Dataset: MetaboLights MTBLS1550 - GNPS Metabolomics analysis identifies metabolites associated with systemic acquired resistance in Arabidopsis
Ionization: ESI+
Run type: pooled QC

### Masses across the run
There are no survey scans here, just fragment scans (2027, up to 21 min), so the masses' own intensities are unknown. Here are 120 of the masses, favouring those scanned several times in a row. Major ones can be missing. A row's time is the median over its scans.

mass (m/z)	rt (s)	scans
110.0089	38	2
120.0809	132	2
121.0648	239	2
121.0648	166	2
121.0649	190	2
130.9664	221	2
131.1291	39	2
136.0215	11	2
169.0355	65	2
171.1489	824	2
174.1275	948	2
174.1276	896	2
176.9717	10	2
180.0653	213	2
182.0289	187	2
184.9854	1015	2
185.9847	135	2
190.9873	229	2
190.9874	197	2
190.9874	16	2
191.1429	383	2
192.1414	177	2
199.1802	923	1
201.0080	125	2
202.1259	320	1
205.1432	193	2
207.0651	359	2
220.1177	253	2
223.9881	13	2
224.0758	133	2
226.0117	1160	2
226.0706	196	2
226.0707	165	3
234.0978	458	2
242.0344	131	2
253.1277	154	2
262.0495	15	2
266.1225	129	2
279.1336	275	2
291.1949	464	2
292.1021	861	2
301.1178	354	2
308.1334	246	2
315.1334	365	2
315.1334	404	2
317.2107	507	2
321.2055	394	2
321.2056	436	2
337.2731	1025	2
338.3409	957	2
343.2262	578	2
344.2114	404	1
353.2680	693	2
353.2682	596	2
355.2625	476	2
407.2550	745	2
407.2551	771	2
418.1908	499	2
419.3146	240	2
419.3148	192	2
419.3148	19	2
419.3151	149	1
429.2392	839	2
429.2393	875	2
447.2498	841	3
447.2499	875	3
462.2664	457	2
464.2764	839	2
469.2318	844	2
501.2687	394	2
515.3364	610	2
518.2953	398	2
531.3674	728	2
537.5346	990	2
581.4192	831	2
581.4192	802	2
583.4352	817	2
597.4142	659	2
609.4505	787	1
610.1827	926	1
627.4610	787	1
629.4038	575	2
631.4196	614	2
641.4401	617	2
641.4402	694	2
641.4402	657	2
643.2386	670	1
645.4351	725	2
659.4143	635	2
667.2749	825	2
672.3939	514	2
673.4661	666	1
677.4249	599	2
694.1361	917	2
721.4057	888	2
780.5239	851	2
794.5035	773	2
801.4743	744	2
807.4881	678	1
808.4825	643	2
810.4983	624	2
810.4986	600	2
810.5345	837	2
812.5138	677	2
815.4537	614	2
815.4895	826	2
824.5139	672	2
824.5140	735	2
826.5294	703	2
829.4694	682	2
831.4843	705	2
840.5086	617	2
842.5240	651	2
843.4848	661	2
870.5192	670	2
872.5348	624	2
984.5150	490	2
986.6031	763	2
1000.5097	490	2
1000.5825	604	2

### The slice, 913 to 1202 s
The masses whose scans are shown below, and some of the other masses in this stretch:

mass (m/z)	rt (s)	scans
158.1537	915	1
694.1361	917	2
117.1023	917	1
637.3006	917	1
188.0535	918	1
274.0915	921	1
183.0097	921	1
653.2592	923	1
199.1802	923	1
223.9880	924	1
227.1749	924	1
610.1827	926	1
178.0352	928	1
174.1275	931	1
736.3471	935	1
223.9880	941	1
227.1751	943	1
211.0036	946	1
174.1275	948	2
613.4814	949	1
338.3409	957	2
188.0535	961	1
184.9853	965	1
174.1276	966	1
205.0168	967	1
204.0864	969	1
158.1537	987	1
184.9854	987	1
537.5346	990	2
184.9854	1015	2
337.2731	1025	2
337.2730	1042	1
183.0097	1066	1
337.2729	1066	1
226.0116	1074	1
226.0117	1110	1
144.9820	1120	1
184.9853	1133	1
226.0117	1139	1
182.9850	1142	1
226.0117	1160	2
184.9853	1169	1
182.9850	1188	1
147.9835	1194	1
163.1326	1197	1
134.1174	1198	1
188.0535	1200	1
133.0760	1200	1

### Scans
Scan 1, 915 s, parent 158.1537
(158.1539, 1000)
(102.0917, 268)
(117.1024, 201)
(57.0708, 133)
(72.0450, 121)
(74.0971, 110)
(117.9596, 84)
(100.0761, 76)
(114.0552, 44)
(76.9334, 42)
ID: C9H20NO+; most likely C9H19NO as [M+H]+. No structure assigned.
Annotated peaks:
- m/z 158.1539 C9H20NO+ (precursor)
- m/z 102.0917 C5H12NO+ (loss of C4H8)
- m/z 100.0761 C5H10NO+ (loss of C4H10)
- m/z 74.0971 C4H12N+ (loss of C5H8O)
- m/z 72.0450 C3H6NO+ (loss of C6H14)
- m/z 57.0708 C4H9+
Possible structures for C9H19NO [M+H]+ (probability):
- 0.09 isovaleryl diethylamide, CCN(CC)C(=O)CC(C)C
- 0.04 N,N-diethylpentanamide, CCCCC(=O)N(CC)CC
- 0.03 N-(2-methylpropyl)pentanamide, CCCCC(=O)NCC(C)C
- 0.84 not listed

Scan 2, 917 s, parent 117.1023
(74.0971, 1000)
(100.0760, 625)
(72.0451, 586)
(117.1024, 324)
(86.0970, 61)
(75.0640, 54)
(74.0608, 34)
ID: The ion is C5H13N2O+. Likely class: Organic carbonic acids and derivatives.
Annotated peaks:
- m/z 117.1024 C5H13N2O+ (precursor)
- m/z 100.0760 C5H10NO+ (loss of NH3)
- m/z 74.0971 C4H12N+ (loss of HNCO)
- m/z 72.0451 C3H6NO+ (loss of C2H7N)

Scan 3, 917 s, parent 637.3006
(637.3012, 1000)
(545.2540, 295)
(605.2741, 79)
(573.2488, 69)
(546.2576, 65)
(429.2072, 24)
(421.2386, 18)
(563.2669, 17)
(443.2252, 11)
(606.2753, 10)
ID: C37H41N4O6+; most likely C37H40N4O6 as [M+H]+. No structure assigned. Likely class: Tetrapyrroles and derivatives.
Annotated peaks:
- m/z 637.3012 C37H41N4O6+ (precursor)
- m/z 563.2669 C34H35N4O4+ (loss of C3H6O2)
- m/z 545.2540 C31H35N3O6+•
Possible structures for C37H40N4O6 [M+H]+ (probability):
- 0.33 C=Cc1c(C)c2cc3[nH]c(cc4nc(c(CC(=O)OC)c5nc(cc1[nH]2)C(C)=C5C(=O)OC)C(CCC(=O)OC)C4C)c(C)c3C=C
- 0.03 C=Cc1cc2cc3[nH]c(cc4nc(cc5nc(cc1[nH]2)C(C)=C5CCC(=O)OC)C(CCC(=O)OC)=C4C)c(C)c3CCC(=O)OC
- 0.64 not listed

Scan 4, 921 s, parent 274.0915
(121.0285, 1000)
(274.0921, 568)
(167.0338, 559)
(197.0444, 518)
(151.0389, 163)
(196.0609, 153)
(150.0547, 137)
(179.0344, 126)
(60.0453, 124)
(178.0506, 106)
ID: The ion is C11H16NO7+. Likely class: Organooxygen compounds.
Annotated peaks:
- m/z 274.0921 C11H16NO7+ (precursor)
- m/z 197.0444 C9H9O5+ (loss of C2H7NO2)
- m/z 196.0609 C9H10NO4+ (loss of C2H6O3)
- m/z 179.0344 C9H7O4+
- m/z 178.0506 C9H8NO3+
- m/z 167.0338 C8H7O4+
- m/z 151.0389 C8H7O3+
- m/z 150.0547 C8H8NO2+
- m/z 121.0285 C7H5O2+
- m/z 60.0453 C2H6NO+

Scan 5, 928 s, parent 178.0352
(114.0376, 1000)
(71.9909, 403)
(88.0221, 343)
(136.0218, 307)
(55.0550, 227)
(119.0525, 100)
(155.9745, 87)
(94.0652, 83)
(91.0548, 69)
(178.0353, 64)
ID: [M+H]+ of C6H11NOS2; probably sulforaphane, C[S+]([O-])CCCCN=C=S or a near isomer. Likely class: Sulfoxides.
Annotated peaks:
- m/z 178.0353 C6H12NOS2+ (precursor)
- m/z 119.0525 C5H11OS+ (loss of CHNS)
- m/z 114.0376 C5H8NS+ (loss of CH4OS)
- m/z 94.0652 C6H8N+
- m/z 88.0221 C3H6NS+ (loss of C3H6OS)
- m/z 71.9909 C2H2NS+
- m/z 55.0550 C4H7+
Possible structures for C6H11NOS2 [M+H]+ (probability):
- 0.42 sulforaphane, C[S+]([O-])CCCCN=C=S
- 0.04 1-isothiocyanato-3-methylsulfinylbutane, CC(CCN=C=S)S(C)=O
- 0.54 not listed

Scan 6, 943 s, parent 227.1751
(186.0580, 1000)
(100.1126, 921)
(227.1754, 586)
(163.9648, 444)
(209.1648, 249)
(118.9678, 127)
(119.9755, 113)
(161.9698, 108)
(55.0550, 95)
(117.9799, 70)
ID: Ion formula probably C12H23N2O2+. Some main peaks are unassigned, so the spectrum may be mixed.

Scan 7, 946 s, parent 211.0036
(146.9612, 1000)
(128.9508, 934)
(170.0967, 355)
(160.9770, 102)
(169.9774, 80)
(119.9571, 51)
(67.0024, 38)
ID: Likely inorganic or metal-containing ion.

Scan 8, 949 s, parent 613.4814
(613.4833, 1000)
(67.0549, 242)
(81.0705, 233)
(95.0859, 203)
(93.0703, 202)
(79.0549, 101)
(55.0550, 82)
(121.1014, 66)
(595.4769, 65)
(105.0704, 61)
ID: C39H65O5+; most likely C39H64O5 as [M+H]+. No structure assigned.
Annotated peaks:
- m/z 613.4833 C39H65O5+ (precursor)
- m/z 121.1014 C9H13+
- m/z 105.0704 C8H9+
- m/z 95.0859 C7H11+
- m/z 93.0703 C7H9+
- m/z 81.0705 C6H9+
- m/z 79.0549 C6H7+
- m/z 67.0549 C5H7+
- m/z 55.0550 C4H7+

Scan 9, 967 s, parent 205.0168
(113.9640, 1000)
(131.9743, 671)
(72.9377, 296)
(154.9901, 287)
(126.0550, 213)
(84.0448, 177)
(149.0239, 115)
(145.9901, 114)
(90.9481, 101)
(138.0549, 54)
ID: Likely inorganic or metal-containing ion.

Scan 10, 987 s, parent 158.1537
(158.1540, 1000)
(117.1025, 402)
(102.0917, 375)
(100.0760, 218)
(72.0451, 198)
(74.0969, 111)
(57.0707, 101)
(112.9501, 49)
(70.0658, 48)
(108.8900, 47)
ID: C9H20NO+; most likely C9H19NO as [M+H]+. No structure assigned.
Annotated peaks:
- m/z 158.1540 C9H20NO+ (precursor)
- m/z 102.0917 C5H12NO+ (loss of C4H8)
- m/z 100.0760 C5H10NO+ (loss of C4H10)
- m/z 74.0969 C4H12N+ (loss of C5H8O)
- m/z 72.0451 C3H6NO+ (loss of C6H14)
- m/z 70.0658 C4H8N+ (loss of C5H12O)
- m/z 57.0707 C4H9+
Possible structures for C9H19NO [M+H]+ (probability):
- 0.09 isovaleryl diethylamide, CCN(CC)C(=O)CC(C)C
- 0.04 N,N-diethylpentanamide, CCCCC(=O)N(CC)CC
- 0.03 N-(2-methylpropyl)pentanamide, CCCCC(=O)NCC(C)C
- 0.84 not listed

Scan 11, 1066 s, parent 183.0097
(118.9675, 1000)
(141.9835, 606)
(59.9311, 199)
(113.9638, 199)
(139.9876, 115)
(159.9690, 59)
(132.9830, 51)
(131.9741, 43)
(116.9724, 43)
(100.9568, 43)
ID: Likely inorganic or metal-containing ion.

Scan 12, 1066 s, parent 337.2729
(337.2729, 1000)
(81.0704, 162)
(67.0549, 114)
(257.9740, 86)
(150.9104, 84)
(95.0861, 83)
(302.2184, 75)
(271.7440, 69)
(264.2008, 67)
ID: C21H37O3+; most likely C21H36O3 as [M+H]+. No structure assigned.

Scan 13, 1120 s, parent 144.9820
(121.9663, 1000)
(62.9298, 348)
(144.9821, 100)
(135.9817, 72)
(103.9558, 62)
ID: Likely inorganic or metal-containing ion.

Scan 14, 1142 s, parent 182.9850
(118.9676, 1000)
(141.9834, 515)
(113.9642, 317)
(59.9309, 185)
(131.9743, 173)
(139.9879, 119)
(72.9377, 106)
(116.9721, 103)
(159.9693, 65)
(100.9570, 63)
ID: Likely inorganic or metal-containing ion.

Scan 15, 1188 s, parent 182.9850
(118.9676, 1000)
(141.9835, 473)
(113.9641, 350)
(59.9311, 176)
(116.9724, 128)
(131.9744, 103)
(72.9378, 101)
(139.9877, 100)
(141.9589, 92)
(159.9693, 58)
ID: Likely inorganic or metal-containing ion.

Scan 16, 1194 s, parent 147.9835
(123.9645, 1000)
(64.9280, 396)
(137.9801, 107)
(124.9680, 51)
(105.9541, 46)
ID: Likely inorganic or metal-containing ion.

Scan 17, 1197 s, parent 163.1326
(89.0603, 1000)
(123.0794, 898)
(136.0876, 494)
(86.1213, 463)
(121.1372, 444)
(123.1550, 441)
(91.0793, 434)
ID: C8H19O3+; most likely C8H18O3 as [M+H]+. No structure assigned.

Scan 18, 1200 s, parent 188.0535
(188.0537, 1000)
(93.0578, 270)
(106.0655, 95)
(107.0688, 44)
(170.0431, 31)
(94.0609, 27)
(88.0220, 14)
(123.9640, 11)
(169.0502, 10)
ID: Mass differences fit H2O to 170.0431. No formula scored well. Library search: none.

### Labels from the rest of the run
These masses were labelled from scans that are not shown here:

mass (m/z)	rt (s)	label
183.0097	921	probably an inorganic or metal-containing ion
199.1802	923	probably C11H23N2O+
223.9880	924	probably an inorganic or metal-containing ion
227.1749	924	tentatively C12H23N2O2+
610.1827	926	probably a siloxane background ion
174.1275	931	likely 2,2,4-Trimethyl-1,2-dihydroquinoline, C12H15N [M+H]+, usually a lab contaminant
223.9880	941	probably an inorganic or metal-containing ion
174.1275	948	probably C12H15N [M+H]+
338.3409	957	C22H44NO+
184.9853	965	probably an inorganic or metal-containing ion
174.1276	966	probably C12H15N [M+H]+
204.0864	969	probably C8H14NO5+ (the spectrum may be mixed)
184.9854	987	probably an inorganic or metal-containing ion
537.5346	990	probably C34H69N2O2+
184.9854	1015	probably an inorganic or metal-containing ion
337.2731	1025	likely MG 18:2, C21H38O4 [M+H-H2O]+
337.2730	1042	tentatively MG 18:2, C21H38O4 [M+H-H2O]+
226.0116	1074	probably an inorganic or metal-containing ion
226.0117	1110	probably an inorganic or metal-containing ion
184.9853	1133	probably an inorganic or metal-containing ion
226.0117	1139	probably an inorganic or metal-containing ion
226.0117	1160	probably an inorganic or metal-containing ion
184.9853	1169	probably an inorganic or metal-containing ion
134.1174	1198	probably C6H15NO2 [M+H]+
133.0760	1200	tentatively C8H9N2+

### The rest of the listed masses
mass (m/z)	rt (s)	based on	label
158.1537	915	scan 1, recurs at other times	probably C9H19NO [M+H]+ (perhaps background, or a peak's tail)
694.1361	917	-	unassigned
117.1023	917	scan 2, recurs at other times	C5H13N2O+ (perhaps background, or a peak's tail)
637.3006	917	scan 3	probably C37H40N4O6 [M+H]+
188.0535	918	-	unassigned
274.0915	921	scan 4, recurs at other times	C11H16NO7+ (perhaps background, or a peak's tail)
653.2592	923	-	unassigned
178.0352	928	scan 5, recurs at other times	likely sulforaphane or an isomer, C6H11NOS2 [M+H]+ (perhaps background, or a peak's tail)
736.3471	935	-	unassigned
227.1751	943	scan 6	tentatively C12H23N2O2+ (the spectrum may be mixed)
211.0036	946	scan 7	probably an inorganic or metal-containing ion
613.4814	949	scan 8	probably C39H64O5 [M+H]+
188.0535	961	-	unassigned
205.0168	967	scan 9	probably an inorganic or metal-containing ion
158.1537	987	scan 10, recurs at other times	probably C9H19NO [M+H]+ (perhaps background, or a peak's tail)
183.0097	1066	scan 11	probably an inorganic or metal-containing ion
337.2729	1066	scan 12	probably C21H36O3 [M+H]+
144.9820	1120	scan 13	probably an inorganic or metal-containing ion
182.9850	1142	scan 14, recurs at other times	probably an inorganic or metal-containing ion (perhaps background, or a peak's tail)
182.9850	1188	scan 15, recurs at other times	probably an inorganic or metal-containing ion (perhaps background, or a peak's tail)
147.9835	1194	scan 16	probably an inorganic or metal-containing ion
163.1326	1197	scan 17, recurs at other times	probably C8H18O3 [M+H]+ (perhaps background, or a peak's tail)
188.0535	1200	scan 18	unassigned